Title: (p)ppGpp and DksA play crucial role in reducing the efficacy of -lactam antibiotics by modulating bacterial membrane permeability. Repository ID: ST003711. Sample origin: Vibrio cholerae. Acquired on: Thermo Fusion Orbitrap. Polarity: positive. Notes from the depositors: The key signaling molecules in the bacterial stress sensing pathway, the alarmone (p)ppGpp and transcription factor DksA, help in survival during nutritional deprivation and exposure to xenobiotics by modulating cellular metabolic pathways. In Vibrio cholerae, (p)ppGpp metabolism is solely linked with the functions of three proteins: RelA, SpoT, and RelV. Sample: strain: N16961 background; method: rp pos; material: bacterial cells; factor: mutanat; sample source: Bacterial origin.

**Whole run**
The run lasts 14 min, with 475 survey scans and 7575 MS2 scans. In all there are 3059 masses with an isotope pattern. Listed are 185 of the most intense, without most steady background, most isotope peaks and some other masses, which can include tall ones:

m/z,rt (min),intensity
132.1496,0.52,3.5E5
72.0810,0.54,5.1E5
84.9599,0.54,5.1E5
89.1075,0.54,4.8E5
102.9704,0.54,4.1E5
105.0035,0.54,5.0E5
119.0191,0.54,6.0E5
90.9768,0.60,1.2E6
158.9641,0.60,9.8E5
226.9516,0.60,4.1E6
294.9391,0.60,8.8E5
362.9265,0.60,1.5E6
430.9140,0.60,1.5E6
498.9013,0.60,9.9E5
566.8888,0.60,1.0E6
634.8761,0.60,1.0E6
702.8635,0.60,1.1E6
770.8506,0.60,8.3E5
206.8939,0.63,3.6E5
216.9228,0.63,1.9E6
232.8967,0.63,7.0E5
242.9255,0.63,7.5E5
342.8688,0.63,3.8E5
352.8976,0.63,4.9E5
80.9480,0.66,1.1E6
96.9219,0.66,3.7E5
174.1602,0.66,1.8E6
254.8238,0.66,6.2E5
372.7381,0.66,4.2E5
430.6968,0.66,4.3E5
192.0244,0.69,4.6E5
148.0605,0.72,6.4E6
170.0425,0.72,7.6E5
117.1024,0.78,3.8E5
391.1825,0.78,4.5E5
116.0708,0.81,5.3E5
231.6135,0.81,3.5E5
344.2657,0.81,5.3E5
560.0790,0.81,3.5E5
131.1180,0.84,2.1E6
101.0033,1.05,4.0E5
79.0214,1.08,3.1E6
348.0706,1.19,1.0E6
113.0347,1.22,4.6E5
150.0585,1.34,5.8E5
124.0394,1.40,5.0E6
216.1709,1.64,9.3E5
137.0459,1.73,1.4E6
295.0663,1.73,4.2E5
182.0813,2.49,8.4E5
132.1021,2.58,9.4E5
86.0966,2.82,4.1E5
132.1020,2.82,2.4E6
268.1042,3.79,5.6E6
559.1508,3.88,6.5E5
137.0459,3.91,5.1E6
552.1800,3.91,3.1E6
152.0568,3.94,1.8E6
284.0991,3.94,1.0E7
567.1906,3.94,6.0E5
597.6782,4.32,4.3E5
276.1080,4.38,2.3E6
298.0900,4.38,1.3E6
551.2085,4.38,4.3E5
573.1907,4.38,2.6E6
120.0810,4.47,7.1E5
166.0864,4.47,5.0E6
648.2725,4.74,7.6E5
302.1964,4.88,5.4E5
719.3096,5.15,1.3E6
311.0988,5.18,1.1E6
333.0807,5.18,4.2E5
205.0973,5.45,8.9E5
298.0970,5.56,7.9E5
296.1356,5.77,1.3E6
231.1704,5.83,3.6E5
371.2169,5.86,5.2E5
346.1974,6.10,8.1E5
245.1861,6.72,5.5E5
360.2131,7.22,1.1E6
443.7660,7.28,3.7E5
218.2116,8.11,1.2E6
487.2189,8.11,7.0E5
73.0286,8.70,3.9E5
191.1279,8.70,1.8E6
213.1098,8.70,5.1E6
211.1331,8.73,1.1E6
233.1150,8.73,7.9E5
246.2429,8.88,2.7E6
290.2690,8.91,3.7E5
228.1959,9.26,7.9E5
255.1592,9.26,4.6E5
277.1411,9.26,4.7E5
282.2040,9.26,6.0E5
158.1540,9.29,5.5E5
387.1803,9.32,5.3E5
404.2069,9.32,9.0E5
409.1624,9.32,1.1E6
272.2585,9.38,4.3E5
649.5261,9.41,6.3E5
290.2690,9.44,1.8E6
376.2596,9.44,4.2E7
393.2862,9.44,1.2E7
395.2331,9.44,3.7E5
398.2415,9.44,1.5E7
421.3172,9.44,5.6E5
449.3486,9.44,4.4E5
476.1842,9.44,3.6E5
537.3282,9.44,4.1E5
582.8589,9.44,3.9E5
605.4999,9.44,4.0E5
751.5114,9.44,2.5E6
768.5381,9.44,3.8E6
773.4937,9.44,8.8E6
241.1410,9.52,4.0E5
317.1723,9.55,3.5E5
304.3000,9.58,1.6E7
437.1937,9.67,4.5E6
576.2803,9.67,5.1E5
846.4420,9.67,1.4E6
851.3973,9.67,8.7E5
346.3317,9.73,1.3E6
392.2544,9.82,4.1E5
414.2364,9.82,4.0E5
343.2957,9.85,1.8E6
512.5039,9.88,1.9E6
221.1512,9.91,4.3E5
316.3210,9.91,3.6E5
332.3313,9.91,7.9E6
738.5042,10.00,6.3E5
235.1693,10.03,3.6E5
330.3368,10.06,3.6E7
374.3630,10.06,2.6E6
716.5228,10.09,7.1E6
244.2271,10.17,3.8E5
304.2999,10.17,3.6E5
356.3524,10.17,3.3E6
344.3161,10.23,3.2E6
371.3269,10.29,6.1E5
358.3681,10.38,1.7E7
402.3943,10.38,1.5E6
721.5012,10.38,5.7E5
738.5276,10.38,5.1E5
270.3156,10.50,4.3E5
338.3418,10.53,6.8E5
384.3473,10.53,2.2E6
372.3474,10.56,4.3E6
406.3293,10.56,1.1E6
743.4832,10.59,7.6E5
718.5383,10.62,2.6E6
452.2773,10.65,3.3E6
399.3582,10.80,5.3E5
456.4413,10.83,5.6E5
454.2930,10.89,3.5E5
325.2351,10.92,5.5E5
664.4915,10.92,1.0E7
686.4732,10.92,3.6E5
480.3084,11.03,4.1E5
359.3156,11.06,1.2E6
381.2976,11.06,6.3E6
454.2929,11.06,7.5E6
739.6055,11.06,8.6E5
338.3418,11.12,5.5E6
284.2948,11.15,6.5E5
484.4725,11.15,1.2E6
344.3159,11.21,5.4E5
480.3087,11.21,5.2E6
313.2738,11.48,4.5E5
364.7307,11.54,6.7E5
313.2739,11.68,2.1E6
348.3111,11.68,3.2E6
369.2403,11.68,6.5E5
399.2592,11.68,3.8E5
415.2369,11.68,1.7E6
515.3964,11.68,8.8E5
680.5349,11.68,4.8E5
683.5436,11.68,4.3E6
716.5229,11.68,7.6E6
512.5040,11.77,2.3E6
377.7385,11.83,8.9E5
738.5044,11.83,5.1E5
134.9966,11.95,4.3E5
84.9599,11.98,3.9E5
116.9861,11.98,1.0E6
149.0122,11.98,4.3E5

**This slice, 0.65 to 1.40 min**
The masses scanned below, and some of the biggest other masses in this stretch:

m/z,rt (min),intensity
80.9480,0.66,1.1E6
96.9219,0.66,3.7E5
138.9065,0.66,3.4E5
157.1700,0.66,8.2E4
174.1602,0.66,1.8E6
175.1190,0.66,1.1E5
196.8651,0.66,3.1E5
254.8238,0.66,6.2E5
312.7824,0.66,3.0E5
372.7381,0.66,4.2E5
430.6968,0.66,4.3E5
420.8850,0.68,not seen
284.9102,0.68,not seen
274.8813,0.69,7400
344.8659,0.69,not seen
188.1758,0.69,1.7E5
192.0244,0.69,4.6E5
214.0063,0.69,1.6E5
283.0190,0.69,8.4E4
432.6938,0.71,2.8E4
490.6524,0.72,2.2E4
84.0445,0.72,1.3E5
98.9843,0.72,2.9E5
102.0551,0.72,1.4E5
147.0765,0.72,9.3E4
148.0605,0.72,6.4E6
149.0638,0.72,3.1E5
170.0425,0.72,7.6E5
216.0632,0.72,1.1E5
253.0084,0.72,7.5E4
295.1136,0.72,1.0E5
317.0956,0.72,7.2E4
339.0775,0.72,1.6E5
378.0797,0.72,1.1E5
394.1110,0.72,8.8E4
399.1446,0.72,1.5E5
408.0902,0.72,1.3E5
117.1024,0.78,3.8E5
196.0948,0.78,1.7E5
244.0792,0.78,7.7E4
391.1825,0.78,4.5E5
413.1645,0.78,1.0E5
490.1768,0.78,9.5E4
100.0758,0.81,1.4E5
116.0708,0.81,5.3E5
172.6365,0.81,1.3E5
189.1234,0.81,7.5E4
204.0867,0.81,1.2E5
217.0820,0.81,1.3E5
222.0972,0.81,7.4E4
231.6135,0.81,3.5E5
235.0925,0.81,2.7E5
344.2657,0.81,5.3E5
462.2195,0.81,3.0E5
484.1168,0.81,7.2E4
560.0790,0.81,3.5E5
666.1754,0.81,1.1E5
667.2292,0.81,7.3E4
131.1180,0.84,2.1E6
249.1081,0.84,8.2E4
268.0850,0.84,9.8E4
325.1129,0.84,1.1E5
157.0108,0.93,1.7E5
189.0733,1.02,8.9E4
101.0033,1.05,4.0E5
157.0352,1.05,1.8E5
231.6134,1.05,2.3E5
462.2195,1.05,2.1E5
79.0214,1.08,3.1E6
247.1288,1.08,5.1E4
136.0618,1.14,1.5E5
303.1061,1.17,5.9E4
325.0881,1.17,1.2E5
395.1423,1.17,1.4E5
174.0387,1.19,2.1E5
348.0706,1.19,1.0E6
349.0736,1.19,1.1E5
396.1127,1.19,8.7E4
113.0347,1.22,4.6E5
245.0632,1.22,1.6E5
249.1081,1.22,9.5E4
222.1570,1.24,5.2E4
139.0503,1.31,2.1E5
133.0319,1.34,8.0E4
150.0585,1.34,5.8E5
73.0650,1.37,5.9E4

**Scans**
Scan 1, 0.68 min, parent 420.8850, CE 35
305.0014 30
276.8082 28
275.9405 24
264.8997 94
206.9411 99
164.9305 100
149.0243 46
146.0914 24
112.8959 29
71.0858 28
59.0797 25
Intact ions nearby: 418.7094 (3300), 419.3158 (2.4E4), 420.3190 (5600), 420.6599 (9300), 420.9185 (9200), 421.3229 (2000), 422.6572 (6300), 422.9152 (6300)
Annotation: Likely inorganic or metal-containing ion. Confidence 0.80.

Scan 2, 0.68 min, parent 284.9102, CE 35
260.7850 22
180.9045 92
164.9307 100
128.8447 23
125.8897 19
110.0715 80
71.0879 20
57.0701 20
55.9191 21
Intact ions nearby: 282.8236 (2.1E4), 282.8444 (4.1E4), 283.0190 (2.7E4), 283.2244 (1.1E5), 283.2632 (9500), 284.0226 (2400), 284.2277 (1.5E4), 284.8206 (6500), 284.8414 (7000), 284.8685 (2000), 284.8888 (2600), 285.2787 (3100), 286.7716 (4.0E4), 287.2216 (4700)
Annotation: Likely inorganic or metal-containing ion. This scan alone may not settle the call. Confidence 0.78.

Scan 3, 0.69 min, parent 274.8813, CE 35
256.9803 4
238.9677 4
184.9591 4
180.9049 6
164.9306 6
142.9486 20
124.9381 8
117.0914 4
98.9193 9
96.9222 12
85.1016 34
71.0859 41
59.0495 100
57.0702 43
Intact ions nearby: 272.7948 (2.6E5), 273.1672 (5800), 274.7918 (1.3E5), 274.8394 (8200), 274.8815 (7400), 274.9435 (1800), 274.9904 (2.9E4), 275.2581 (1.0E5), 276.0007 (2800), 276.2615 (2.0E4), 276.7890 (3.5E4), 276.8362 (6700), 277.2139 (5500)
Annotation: Fragments with one fitting formula: 71.0859 C5H11+, 59.0495 C3H7O+, 57.0702 C4H9+. No formula scored well. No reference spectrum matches. The spectrum may be mixed.

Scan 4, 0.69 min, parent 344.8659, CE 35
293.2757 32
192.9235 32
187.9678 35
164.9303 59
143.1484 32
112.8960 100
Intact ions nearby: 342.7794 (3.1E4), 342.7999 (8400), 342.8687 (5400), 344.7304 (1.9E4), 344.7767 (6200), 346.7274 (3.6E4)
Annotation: Likely inorganic or metal-containing ion. Confidence 0.65.

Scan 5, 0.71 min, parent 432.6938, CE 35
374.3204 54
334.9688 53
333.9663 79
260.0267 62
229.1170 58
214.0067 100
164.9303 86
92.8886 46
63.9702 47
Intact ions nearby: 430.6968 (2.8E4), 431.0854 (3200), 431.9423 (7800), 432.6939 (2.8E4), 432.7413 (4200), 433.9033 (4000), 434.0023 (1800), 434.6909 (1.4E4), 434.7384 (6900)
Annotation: Likely inorganic or metal-containing ion. This scan alone may not settle the call. Confidence 0.78.

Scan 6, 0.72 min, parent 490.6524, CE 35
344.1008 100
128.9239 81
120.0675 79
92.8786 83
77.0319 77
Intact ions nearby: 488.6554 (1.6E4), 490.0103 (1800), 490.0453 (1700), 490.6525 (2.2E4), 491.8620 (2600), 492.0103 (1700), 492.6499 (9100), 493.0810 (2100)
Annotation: Likely inorganic or metal-containing ion. This scan alone may not settle the call. Confidence 0.78.

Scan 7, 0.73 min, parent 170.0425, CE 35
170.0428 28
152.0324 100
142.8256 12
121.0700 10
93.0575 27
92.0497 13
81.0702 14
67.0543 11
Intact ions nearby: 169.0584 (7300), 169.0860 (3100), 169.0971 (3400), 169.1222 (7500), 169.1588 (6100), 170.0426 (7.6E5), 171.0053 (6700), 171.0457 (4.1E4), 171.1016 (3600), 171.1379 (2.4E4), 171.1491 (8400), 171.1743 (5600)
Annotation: Likely glutamic acid, NC(CCC(=O)O)C(=O)O (C5H9NO4, [M+Na]+). Confidence 0.89. Likely class: Carboxylic acids and derivatives.
Ranked candidates for C5H9NO4 [M+Na]+: 89% glutamic acid, NC(CCC(=O)O)C(=O)O; 11% not listed
Peak assignments: 170.0428 precursor; 152.0324 C5H7NNaO3+ (H2O lost); 67.0543 C5H7+ (H2NNaO4 lost)

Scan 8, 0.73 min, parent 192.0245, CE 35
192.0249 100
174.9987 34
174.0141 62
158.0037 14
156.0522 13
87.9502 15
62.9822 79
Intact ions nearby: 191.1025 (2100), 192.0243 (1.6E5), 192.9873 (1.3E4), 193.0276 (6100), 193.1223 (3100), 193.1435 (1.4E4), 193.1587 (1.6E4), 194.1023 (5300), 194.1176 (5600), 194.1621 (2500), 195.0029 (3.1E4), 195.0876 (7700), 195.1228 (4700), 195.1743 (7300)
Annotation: Precursor loses NH3 to 174.9987, H2O to 174.0141, C5H7NO3 to 62.9822. No formula scored well. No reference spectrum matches.

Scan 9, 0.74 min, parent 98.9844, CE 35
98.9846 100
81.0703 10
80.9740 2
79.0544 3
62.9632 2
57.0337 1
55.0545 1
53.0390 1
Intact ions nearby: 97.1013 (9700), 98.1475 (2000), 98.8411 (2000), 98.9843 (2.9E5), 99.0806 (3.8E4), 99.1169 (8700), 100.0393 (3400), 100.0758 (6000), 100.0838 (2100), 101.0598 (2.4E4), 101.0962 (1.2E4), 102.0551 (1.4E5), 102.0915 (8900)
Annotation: Tentative composition H4O4P+. May be an in-source fragment.

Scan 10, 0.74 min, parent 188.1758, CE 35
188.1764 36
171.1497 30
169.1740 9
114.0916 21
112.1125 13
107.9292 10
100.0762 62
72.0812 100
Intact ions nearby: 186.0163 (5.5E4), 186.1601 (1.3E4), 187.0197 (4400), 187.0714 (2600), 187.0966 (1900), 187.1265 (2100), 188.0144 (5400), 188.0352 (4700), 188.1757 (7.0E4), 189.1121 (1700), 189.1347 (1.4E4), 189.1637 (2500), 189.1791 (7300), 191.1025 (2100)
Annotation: Neutral formula C9H21N3O ([M+H]+); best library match N1-Acetylspermidine, SMILES CC(=O)NCCCNCCCCN. Class: Carboximidic acids and derivatives.
Peak assignments: 188.1764 precursor; 171.1497 C9H19N2O+ (NH3 lost); 114.0916 C6H12NO+ (C3H10N2 lost); 112.1125 C7H14N+ (C2H8N2O lost); 100.0762 C5H10NO+ from *CCCNC(C)=O; 72.0812 C4H10N+ from *CCCCN

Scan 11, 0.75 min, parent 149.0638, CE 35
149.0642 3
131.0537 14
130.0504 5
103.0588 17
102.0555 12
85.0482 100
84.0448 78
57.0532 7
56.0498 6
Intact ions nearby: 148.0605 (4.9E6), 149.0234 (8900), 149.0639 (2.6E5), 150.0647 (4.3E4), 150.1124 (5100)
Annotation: The ion is C5H10NO4+. The selected precursor is its M+1 isotope peak.

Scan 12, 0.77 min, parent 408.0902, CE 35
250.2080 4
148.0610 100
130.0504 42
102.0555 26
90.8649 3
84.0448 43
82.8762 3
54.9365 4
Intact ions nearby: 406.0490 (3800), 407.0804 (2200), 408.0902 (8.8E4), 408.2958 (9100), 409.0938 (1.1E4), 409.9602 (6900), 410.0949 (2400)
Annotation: Fragments with one fitting formula: 148.0610 C5H10NO4+, 130.0504 C5H8NO3+, 102.0555 C4H8NO2+, 84.0448 C4H6NO+. Possible markers: 84.0448 (glutamate or glutamine fragment). Ranked ion formulas (unconfirmed): C11H23NO13P+, score 0.38; C16H19NNaO10+, score 0.32; C22H18NO5S+, score 0.22. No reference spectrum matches.

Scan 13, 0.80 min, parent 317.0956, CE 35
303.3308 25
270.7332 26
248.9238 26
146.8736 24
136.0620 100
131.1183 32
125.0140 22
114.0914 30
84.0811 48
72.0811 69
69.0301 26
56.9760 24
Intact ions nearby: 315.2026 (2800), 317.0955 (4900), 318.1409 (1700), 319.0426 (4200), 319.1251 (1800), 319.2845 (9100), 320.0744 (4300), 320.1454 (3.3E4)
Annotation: The ion is C10H18N2NaO8+. Another ion of the same compound would help confirm this. Confidence 0.97.
Peak assignments: 136.0620 C4H10NO4+ (C6H8NNaO4 lost); 131.1183 C6H15N2O+ (C4H3NaO7 lost); 114.0914 C6H12NO+; 84.0811 C5H10N+; 72.0811 C4H10N+

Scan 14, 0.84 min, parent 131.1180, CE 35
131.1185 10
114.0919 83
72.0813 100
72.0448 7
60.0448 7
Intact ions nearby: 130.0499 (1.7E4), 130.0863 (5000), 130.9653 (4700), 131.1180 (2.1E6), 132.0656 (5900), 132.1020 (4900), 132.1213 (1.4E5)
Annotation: The ion is C6H15N2O+. Confidence 1.00. Likely class: Carboximidic acids and derivatives.
Peak assignments: 131.1185 precursor; 114.0919 C6H12NO+ (NH3 lost); 72.0813 C4H10N+ (C2H5NO lost); 72.0448 C3H6NO+ (C3H9N lost); 60.0448 C2H6NO+ (C4H9N lost)

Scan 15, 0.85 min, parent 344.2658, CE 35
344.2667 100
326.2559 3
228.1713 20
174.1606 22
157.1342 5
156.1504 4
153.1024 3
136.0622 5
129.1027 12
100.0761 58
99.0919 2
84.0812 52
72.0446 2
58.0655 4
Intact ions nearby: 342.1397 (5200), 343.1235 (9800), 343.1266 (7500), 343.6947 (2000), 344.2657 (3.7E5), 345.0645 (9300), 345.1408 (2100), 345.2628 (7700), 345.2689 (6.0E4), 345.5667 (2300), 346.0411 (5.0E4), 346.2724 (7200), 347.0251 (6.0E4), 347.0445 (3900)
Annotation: Formula only (level 4): C16H33N5O3, [M+H]+.
Peak assignments: 344.2667 precursor; 326.2559 C16H32N5O2+ (H2O lost); 228.1713 C11H22N3O2+ (C5H12N2O lost); 174.1606 C8H20N3O+ (C8H14N2O2 lost); 157.1342 C8H17N2O+ (C8H17N3O2 lost); 156.1504 C8H18N3+ (C8H16N2O3 lost); 153.1024 C8H13N2O+ (C8H21N3O2 lost); 136.0622 C5H6N5+; 129.1027 C6H13N2O+; 100.0761 C5H10NO+; 84.0812 C5H10N+; 58.0655 C3H8N+

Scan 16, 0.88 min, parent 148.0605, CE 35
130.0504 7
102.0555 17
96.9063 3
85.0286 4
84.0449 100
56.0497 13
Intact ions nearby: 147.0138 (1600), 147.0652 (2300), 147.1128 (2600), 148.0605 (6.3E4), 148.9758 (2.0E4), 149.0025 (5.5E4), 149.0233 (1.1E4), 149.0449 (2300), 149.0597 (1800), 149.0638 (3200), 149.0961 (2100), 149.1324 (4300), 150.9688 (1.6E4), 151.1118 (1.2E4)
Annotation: Comes out with scan 7, and the two masses fit one molecule, C5H9NO4, as [M+Na]+ there and [M+H]+ here. Level 2: glutamic acid | C5H9NO4 | [M+H]+ | NC(CCC(=O)O)C(=O)O. Compound class: Carboxylic acids and derivatives.
Peak assignments: 130.0504 C5H8NO3+ (H2O lost); 102.0555 C4H8NO2+ (CH2O2 lost); 85.0286 C4H5O2+ (CH5NO2 lost); 84.0449 C4H6NO+ (CH2O2 + H2O lost); 56.0497 C3H6N+ (C2H4O4 lost)

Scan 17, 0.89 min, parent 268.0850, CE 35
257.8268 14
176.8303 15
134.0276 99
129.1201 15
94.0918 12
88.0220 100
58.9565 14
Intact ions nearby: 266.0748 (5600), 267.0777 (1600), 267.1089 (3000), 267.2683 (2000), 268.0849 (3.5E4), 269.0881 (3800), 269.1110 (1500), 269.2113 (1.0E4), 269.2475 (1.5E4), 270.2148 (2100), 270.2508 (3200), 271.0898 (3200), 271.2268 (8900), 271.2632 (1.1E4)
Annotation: Precursor loses C6H12O6 to 88.0220. Ranked ion formulas (unconfirmed): C9H18NO6S+, score 0.47. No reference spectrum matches.

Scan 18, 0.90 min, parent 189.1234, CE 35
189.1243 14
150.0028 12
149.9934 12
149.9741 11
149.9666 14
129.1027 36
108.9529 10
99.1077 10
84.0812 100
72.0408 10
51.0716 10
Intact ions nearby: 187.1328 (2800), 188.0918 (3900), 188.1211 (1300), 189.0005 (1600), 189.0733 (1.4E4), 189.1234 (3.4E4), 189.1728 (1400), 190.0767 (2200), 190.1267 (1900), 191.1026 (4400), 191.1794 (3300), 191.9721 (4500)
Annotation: Tentatively N-alpha-acetyllysine, CC(=O)NC(CCCCN)C(=O)O (C8H16N2O3, [M+H]+). Confidence 0.64. Likely class: Carboxylic acids and derivatives.
Ranked candidates for C8H16N2O3 [M+H]+: 64% N-alpha-acetyllysine, CC(=O)NC(CCCCN)C(=O)O; 36% not listed
Peak assignments: 189.1243 precursor; 129.1027 C6H13N2O+ (C2H4O2 lost); 84.0812 C5H10N+ (C3H7NO3 lost)

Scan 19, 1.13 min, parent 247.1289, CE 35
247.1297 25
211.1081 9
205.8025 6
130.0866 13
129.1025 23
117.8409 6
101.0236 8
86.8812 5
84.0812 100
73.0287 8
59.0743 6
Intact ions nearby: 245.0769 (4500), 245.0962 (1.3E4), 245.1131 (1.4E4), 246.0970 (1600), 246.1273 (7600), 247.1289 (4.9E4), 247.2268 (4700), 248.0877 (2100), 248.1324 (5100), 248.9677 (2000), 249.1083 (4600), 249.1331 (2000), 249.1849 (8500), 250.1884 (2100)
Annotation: Tentatively 6-amino-2-(3-carboxypropanoylamino)hexanoic acid, NCCCCC(NC(=O)CCC(=O)O)C(=O)O (C10H18N2O5, [M+H]+). Confidence 0.70. Likely class: Carboxylic acids and derivatives.
Ranked candidates for C10H18N2O5 [M+H]+: 70% 6-amino-2-(3-carboxypropanoylamino)hexanoic acid, NCCCCC(NC(=O)CCC(=O)O)C(=O)O; 30% not listed
Peak assignments: 247.1297 precursor; 211.1081 C10H15N2O3+ (2 H2O lost); 130.0866 C6H12NO2+ (C4H7NO3 lost); 129.1025 C6H13N2O+ (C4H6O4 lost); 101.0236 C4H5O3+ (C6H14N2O2 lost); 84.0812 C5H10N+ (C5H9NO5 lost); 73.0287 C3H5O2+ (C7H14N2O3 lost)

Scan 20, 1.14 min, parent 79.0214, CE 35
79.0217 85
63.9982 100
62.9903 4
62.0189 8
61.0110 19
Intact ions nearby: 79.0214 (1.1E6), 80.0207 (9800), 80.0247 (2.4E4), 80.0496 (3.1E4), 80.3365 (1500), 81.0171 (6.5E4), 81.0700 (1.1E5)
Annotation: Likely Dimethyl sulfoxide, C[S+](C)[O-] or a close isomer (C2H6OS, [M+H]+). Confidence 0.87.
Ranked candidates for C2H6OS [M+H]+: 45% Dimethyl sulfoxide, C[S+](C)[O-]; 55% not listed
Peak assignments: 79.0217 precursor; 61.0110 C2H5S+ (H2O lost)

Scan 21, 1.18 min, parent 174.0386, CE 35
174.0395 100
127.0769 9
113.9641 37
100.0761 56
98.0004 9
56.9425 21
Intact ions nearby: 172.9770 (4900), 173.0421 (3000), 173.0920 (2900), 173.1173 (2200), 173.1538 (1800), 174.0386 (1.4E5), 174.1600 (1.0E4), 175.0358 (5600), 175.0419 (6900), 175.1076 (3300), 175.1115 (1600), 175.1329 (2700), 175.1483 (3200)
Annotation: The ion is C5H5N5NaO+. Another ion of the same compound would help confirm this. Much of the strong signal is not assigned to this ion.

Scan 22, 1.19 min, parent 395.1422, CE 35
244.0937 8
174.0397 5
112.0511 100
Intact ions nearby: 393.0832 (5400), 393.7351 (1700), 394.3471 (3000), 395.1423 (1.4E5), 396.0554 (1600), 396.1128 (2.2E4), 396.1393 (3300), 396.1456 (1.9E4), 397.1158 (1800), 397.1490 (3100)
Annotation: Fragments with one fitting formula: 112.0511 C4H6N3O+. Ranked ion formulas (unconfirmed): C14H19N8O6+, score 0.12. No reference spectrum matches.

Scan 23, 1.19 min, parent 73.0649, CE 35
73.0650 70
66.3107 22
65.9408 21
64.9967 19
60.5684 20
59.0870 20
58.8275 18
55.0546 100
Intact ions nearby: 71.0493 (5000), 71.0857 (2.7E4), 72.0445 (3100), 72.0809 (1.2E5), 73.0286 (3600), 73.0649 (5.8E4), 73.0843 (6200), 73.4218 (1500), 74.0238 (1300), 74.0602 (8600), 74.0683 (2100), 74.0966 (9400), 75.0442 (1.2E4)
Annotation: The ion is C4H9O+.

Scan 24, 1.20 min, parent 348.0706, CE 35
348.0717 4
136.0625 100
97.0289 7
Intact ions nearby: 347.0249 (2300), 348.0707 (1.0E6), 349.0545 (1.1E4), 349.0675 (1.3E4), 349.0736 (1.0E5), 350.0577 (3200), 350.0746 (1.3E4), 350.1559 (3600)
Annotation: [M+H]+ of C10H14N5O7P; a weak lead is adenosine 5'-monophosphate, Nc1ncnc2c1ncn2C1OC(COP(=O)(O)O)C(O)C1O or something close to it. This scan alone may not settle the call. Confidence 0.57.
Ranked candidates for C10H14N5O7P [M+H]+: 37% adenosine 5'-monophosphate, Nc1ncnc2c1ncn2C1OC(COP(=O)(O)O)C(O)C1O; 14% 2'-Adenylic acid, Nc1ncnc2c1ncn2C1OC(CO)C(O)C1OP(=O)(O)O; 4% 3'-AMP, Nc1ncnc2c1ncn2C1OC(CO)C(OP(=O)(O)O)C1O; 3% Alpha-adenosine monophosphate, Nc1ncnc2ncn(C3OC(COP(=O)(O)O)C(O)C3O)c12; 3% N=c1ncn(C2OC(COP(=O)(O)O)C(O)C2O)c2nc[nH]c12; 39% not listed
Peak assignments: 348.0717 precursor; 136.0625 C5H6N5+; 97.0289 C5H5O2+

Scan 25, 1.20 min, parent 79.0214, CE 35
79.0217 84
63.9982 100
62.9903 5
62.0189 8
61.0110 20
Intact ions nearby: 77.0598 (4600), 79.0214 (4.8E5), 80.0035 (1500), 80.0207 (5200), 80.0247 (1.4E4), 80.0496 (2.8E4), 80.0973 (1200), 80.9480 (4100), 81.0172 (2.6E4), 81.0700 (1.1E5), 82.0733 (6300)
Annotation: [M+H]+ of C2H6OS: Dimethyl sulfoxide, C[S+](C)[O-]. Confidence 0.90.
Ranked candidates for C2H6OS [M+H]+: 90% Dimethyl sulfoxide, C[S+](C)[O-]; 10% not listed
Peak assignments: 79.0217 precursor; 62.9903 CH3OS+ (CH4 lost); 61.0110 C2H5S+ (H2O lost)

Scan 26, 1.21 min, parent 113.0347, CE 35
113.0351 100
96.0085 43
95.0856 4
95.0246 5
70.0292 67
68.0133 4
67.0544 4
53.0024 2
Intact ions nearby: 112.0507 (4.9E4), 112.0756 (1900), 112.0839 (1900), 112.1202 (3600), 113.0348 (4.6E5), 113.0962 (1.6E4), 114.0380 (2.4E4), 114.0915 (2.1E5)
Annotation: Likely Uracil, O=c1cc[nH]c(=O)[nH]1 or a close isomer (C4H4N2O2, [M+H]+). Confidence 0.81. Likely class: Diazines.
Ranked candidates for C4H4N2O2 [M+H]+: 47% Uracil, O=c1cc[nH]c(=O)[nH]1; 53% not listed
Peak assignments: 113.0351 precursor; 96.0085 C4H2NO2+ (NH3 lost); 95.0246 C4H3N2O+ (H2O lost); 70.0292 C3H4NO+ (HNCO lost); 68.0133 C3H2NO+ (CH3NO lost)

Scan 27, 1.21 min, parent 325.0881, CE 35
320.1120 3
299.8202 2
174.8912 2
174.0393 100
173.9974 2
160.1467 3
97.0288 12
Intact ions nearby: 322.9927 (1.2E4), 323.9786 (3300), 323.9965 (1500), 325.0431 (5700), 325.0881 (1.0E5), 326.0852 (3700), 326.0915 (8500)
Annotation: Comes out with scan 21, and together they fit one molecule, C5H5N5O, as [M+Na]+ there and [2M+Na]+ here. Likely guanine, Nc1nc(O)c2[nH]cnc2n1 (C5H5N5O, [2M+Na]+). Confidence 0.82. Likely class: Imidazopyrimidines. Another ion of the same compound would help confirm this.
Peak assignments: 174.0393 C5H5N5NaO+ (C5H5N5O lost)

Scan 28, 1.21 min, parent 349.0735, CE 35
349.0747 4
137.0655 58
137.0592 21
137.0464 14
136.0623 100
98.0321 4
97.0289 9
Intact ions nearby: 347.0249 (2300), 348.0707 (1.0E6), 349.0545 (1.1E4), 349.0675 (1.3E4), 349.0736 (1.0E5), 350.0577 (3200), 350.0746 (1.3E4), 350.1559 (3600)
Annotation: [M+H]+ of C10H14N5O7P; a weak lead is adenosine 5'-monophosphate, Nc1ncnc2c1ncn2C1OC(COP(=O)(O)O)C(O)C1O or something close to it. The selected precursor is its M+1 isotope peak. Confidence 0.58.

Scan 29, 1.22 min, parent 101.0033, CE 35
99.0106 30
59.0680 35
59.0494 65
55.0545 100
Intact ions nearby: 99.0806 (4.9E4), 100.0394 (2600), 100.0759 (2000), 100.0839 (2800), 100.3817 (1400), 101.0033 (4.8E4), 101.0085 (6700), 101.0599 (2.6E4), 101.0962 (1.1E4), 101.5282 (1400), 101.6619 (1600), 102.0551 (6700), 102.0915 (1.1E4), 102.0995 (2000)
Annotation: Elutes with scan 20, and together they fit one molecule, C2H6OS, as [M+H]+ there and [M+Na]+ here. So this ion is probably C2H6NaOS+.

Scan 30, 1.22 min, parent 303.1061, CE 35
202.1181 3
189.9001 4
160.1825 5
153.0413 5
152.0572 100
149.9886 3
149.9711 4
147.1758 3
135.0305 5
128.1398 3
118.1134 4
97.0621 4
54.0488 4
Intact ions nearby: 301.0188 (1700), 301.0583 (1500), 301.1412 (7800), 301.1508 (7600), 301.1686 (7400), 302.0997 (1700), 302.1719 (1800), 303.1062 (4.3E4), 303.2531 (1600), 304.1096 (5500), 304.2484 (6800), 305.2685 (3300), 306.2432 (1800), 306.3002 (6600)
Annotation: Elutes with scan 27, and together they fit one molecule, C5H5N5O, as [2M+Na]+ there and [2M+H]+ here. Likely guanine, Nc1nc(O)c2[nH]cnc2n1 (C5H5N5O, [2M+H]+). Confidence 0.82. Likely class: Imidazopyrimidines. Another ion of the same compound would help confirm this.
Peak assignments: 153.0413 C5H5N4O2+ (C5H6N6 lost); 152.0572 C5H6N5O+ (C5H5N5O lost); 135.0305 C5H3N4O+ from *c1nc(O)c2[nH]cnc2n1

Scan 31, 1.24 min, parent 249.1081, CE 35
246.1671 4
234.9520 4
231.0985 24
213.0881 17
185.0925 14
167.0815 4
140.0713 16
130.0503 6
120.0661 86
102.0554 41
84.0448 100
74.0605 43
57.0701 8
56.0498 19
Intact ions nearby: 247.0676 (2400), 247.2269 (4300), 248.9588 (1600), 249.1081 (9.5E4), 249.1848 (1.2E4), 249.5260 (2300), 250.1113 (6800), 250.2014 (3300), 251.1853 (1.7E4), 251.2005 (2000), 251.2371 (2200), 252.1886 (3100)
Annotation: Likely gamma-glutamylthreonine, CC(O)C(NC(=O)CCC(N)C(=O)O)C(=O)O (C9H16N2O6, [M+H]+). Confidence 0.76. Likely class: Carboxylic acids and derivatives.
Ranked candidates for C9H16N2O6 [M+H]+: 76% gamma-glutamylthreonine, CC(O)C(NC(=O)CCC(N)C(=O)O)C(=O)O; 24% not listed
Peak assignments: 231.0985 C9H15N2O5+ (H2O lost); 213.0881 C9H13N2O4+ (2 H2O lost); 185.0925 C8H13N2O3+ (CH2O2 + H2O lost); 140.0713 C7H10NO2+ (C2H7NO4 lost); 130.0503 C5H8NO3+ from *C(=O)CCC(N)C(=O)O; 120.0661 C4H10NO3+ from *NC(C(=O)O)C(C)O; 102.0554 C4H8NO2+ from *CCC(N)C(=O)O; 84.0448 C4H6NO+ (C5H11NO5 lost); 74.0605 C3H8NO+ (C6H9NO5 lost); 57.0701 C4H9+ (C5H8N2O6 lost); 56.0498 C3H6N+ (C6H11NO6 lost)

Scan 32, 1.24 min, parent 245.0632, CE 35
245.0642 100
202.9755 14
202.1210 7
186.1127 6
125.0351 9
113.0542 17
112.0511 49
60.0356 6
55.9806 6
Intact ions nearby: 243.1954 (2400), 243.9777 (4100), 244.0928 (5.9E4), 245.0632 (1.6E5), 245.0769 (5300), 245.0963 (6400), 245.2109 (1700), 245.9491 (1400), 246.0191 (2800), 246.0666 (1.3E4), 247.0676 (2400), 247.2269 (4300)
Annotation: Fragments with one fitting formula: 125.0351 C5H5N2O2+, 112.0511 C4H6N3O+. No formula scored well. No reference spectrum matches.

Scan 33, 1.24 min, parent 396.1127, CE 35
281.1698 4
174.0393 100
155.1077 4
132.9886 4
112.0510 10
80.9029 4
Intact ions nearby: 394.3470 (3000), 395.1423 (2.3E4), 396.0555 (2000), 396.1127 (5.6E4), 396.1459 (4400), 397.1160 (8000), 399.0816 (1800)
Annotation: Fragments with one fitting formula: 112.0510 C4H6N3O+. Ranked ion formulas (unconfirmed): C13H19N5NaO8+, score 0.11. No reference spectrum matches.

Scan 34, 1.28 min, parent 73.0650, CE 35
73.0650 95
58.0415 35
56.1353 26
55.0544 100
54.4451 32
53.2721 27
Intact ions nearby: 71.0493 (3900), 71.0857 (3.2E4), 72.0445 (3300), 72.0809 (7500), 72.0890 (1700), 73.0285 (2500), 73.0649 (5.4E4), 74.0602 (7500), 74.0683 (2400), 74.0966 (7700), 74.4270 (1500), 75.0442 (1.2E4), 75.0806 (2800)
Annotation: C4H9O+; most likely C4H8O as [M+H]+. No structure assigned. Confidence 0.94. Likely class: Organooxygen compounds.
Ranked candidates for C4H8O [M+H]+: 47% Butanone, CCC(C)=O; 11% 2-methylpropanal, CC(C)C=O; 42% not listed
Peak assignments: 73.0650 precursor; 55.0544 C4H7+ (H2O lost)

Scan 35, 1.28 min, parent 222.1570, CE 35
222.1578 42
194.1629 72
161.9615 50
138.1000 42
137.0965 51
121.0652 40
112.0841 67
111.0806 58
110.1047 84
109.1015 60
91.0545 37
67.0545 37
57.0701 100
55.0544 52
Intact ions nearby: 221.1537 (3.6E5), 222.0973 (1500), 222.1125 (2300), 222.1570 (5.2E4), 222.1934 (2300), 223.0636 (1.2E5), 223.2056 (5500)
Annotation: The ion is C14H21O2+. The selected precursor is its M+1 isotope peak.

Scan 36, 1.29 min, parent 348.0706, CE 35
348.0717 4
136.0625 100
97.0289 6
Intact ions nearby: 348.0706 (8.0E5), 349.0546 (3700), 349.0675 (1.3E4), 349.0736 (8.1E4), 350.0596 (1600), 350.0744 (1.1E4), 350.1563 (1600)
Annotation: [M+H]+ of C10H14N5O7P; a weak lead is adenosine 5'-monophosphate, Nc1ncnc2c1ncn2C1OC(COP(=O)(O)O)C(O)C1O or something close to it. Confidence 0.64.
Ranked candidates: 41% adenosine 5'-monophosphate, Nc1ncnc2c1ncn2C1OC(COP(=O)(O)O)C(O)C1O as [M+H]+; 11% 2'-Adenylic acid, Nc1ncnc2c1ncn2C1OC(CO)C(O)C1OP(=O)(O)O as [M+H]+; 5% 3'-AMP, Nc1ncnc2c1ncn2C1OC(CO)C(OP(=O)(O)O)C1O as [M+H]+; 4% Alpha-adenosine monophosphate, Nc1ncnc2ncn(C3OC(COP(=O)(O)O)C(O)C3O)c12 as [M+H]+; 4% Nc1ncnc2c1ncn2C1OC(CO)C(O[P+](O)(O)O)C1O as [M]+; 35% not listed
Peak assignments: 348.0717 precursor; 136.0625 C5H6N5+; 97.0289 C5H5O2+

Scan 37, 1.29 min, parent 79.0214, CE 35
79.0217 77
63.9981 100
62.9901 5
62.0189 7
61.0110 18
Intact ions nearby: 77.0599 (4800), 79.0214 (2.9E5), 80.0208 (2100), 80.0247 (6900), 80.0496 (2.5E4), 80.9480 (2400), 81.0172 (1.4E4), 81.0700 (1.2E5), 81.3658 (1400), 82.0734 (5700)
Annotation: [M+H]+ of C2H6OS: Dimethyl sulfoxide, C[S+](C)[O-]. Confidence 0.90.
Ranked candidates for C2H6OS [M+H]+: 90% Dimethyl sulfoxide, C[S+](C)[O-]; 10% not listed
Peak assignments: 79.0217 precursor; 62.9901 CH3OS+ (CH4 lost); 61.0110 C2H5S+ (H2O lost)

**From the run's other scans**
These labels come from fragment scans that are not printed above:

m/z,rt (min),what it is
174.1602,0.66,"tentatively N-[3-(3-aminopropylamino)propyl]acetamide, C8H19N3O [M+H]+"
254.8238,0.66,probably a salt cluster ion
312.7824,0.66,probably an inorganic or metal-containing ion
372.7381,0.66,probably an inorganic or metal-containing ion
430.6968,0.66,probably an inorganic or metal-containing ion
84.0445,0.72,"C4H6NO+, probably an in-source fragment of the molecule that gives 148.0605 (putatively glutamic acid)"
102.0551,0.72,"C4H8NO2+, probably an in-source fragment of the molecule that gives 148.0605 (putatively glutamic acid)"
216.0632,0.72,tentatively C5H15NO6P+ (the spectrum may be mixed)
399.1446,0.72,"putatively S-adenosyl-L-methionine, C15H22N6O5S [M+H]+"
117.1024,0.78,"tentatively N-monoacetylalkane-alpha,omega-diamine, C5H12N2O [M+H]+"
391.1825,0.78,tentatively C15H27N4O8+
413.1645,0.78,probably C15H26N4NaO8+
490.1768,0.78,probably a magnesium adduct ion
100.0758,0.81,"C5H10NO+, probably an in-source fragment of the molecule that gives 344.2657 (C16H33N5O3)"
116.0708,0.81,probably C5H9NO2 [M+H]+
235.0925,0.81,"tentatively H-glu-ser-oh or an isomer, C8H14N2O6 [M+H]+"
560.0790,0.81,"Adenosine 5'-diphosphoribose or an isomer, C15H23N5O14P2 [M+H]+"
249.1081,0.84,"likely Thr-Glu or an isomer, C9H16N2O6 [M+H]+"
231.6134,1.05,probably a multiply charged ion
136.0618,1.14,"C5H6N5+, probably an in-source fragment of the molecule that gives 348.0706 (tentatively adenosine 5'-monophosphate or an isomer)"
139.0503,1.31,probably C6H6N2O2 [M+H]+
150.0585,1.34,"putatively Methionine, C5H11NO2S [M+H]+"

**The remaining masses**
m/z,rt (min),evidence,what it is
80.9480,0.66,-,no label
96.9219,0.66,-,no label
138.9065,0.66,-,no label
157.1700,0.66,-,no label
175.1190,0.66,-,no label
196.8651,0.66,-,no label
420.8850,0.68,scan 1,"probably an inorganic or metal-containing ion (not in the survey scan, so doubtful)"
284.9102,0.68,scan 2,"probably an inorganic or metal-containing ion (not in the survey scan, so doubtful)"
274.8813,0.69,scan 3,no label
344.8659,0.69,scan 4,"probably an inorganic or metal-containing ion (not in the survey scan, so doubtful)"
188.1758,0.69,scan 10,"putatively N1-Acetylspermidine, C9H21N3O [M+H]+"
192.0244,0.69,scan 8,no label
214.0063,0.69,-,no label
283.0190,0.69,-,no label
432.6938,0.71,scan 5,probably an inorganic or metal-containing ion
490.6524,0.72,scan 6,probably an inorganic or metal-containing ion
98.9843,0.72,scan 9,tentatively H4O4P+
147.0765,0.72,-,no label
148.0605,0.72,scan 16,"putatively glutamic acid, C5H9NO4 [M+H]+"
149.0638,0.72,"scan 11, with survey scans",probably an isotope peak of 148.0605
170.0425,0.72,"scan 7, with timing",probably [M+Na]+ of the molecule that gives 148.0605 (putatively glutamic acid)
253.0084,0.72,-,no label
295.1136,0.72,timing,probably [2M+H]+ of the molecule that gives 148.0605 (putatively glutamic acid)
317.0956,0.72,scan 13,"probably C10H18N2NaO8+, which with 339.0775 fits [M+Na]+ of C10H18N2O8"
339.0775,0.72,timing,probably [M+2Na-H]+ of the molecule that gives 317.0956 (C10H18N2O8)
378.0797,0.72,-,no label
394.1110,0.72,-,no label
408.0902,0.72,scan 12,no label
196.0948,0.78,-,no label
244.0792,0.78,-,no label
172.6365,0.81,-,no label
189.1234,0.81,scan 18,"tentatively N-alpha-acetyllysine, C8H16N2O3 [M+H]+"
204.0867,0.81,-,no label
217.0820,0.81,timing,probably [M+H-H2O]+ of the molecule that gives 235.0925 (tentatively H-glu-ser-oh or an isomer)
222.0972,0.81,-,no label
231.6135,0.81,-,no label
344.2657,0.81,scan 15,probably C16H33N5O3 [M+H]+
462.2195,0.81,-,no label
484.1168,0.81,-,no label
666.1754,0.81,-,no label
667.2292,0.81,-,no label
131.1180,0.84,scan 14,C6H15N2O+
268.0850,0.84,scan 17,no label
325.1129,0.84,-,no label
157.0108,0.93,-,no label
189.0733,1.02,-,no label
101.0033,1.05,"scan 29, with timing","probably [M+Na]+ of the molecule that gives 79.0214 (likely Dimethyl sulfoxide or an isomer), usually a lab contaminant"
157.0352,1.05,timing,"probably [2M+H]+ of the molecule that gives 79.0214 (likely Dimethyl sulfoxide or an isomer), usually a lab contaminant"
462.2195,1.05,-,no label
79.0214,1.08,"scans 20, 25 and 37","likely Dimethyl sulfoxide or an isomer, C2H6OS [M+H]+, usually a lab contaminant"
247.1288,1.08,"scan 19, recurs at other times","tentatively 6-amino-2-(3-carboxypropanoylamino)hexanoic acid, C10H18N2O5 [M+H]+ (perhaps background, or a peak's tail)"
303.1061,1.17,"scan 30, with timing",probably [2M+H]+ of the molecule that gives 325.0881 (likely guanine)
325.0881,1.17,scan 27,"likely guanine, C5H5N5O [2M+Na]+"
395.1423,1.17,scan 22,no label
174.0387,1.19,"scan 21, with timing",probably [M+Na]+ of the molecule that gives 325.0881 (likely guanine)
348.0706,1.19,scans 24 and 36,"tentatively adenosine 5'-monophosphate or an isomer, C10H14N5O7P [M+H]+"
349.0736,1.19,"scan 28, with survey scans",probably an isotope peak of 348.0706
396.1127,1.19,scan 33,no label
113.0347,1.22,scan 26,"likely Uracil or an isomer, C4H4N2O2 [M+H]+"
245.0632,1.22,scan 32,no label
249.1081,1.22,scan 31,"likely gamma-glutamylthreonine, C9H16N2O6 [M+H]+"
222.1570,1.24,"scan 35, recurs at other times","perhaps an isotope peak of C14H21O2+ (perhaps background, or a peak's tail)"
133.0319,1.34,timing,probably [M+H-NH3]+ of the molecule that gives 150.0585 (putatively Methionine)
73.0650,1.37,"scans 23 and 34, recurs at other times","probably C4H8O [M+H]+ (perhaps background, or a peak's tail)"

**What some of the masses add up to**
- At 0.72 min, 5 masses probably come from one molecule, putatively glutamic acid (C5H9NO4): 148.0605 [M+H]+, 170.0425 [M+Na]+, 295.1136 [2M+H]+, 84.0445 fragment and 102.0551 fragment.
- At 0.72 min, 2 masses probably come from one molecule, C10H18N2O8: 317.0956 [M+Na]+ and 339.0775 [M+2Na-H]+.
- At 0.81 min, 2 masses probably come from one molecule, tentatively H-glu-ser-oh or an isomer (C8H14N2O6): 235.0925 [M+H]+ and 217.0820 [M+H-H2O]+.
- At 0.81 min, 2 masses probably come from one molecule, C16H33N5O3: 344.2657 [M+H]+ and 100.0758 fragment.
- At 1.08 min, 3 masses probably come from one molecule, likely Dimethyl sulfoxide or an isomer (C2H6OS), usually a lab contaminant: 79.0214 [M+H]+, 101.0033 [M+Na]+ and 157.0352 [2M+H]+.
- At 1.17 min, 3 masses probably come from one molecule, likely guanine (C5H5N5O): 325.0881 [2M+Na]+, 174.0387 [M+Na]+ and 303.1061 [2M+H]+.
- At 1.19 min, 2 masses probably come from one molecule, tentatively adenosine 5'-monophosphate or an isomer (C10H14N5O7P): 348.0706 [M+H]+ and 136.0618 fragment.
- At 1.34 min, 2 masses probably come from one molecule, putatively Methionine (C5H11NO2S): 150.0585 [M+H]+ and 133.0319 [M+H-NH3]+.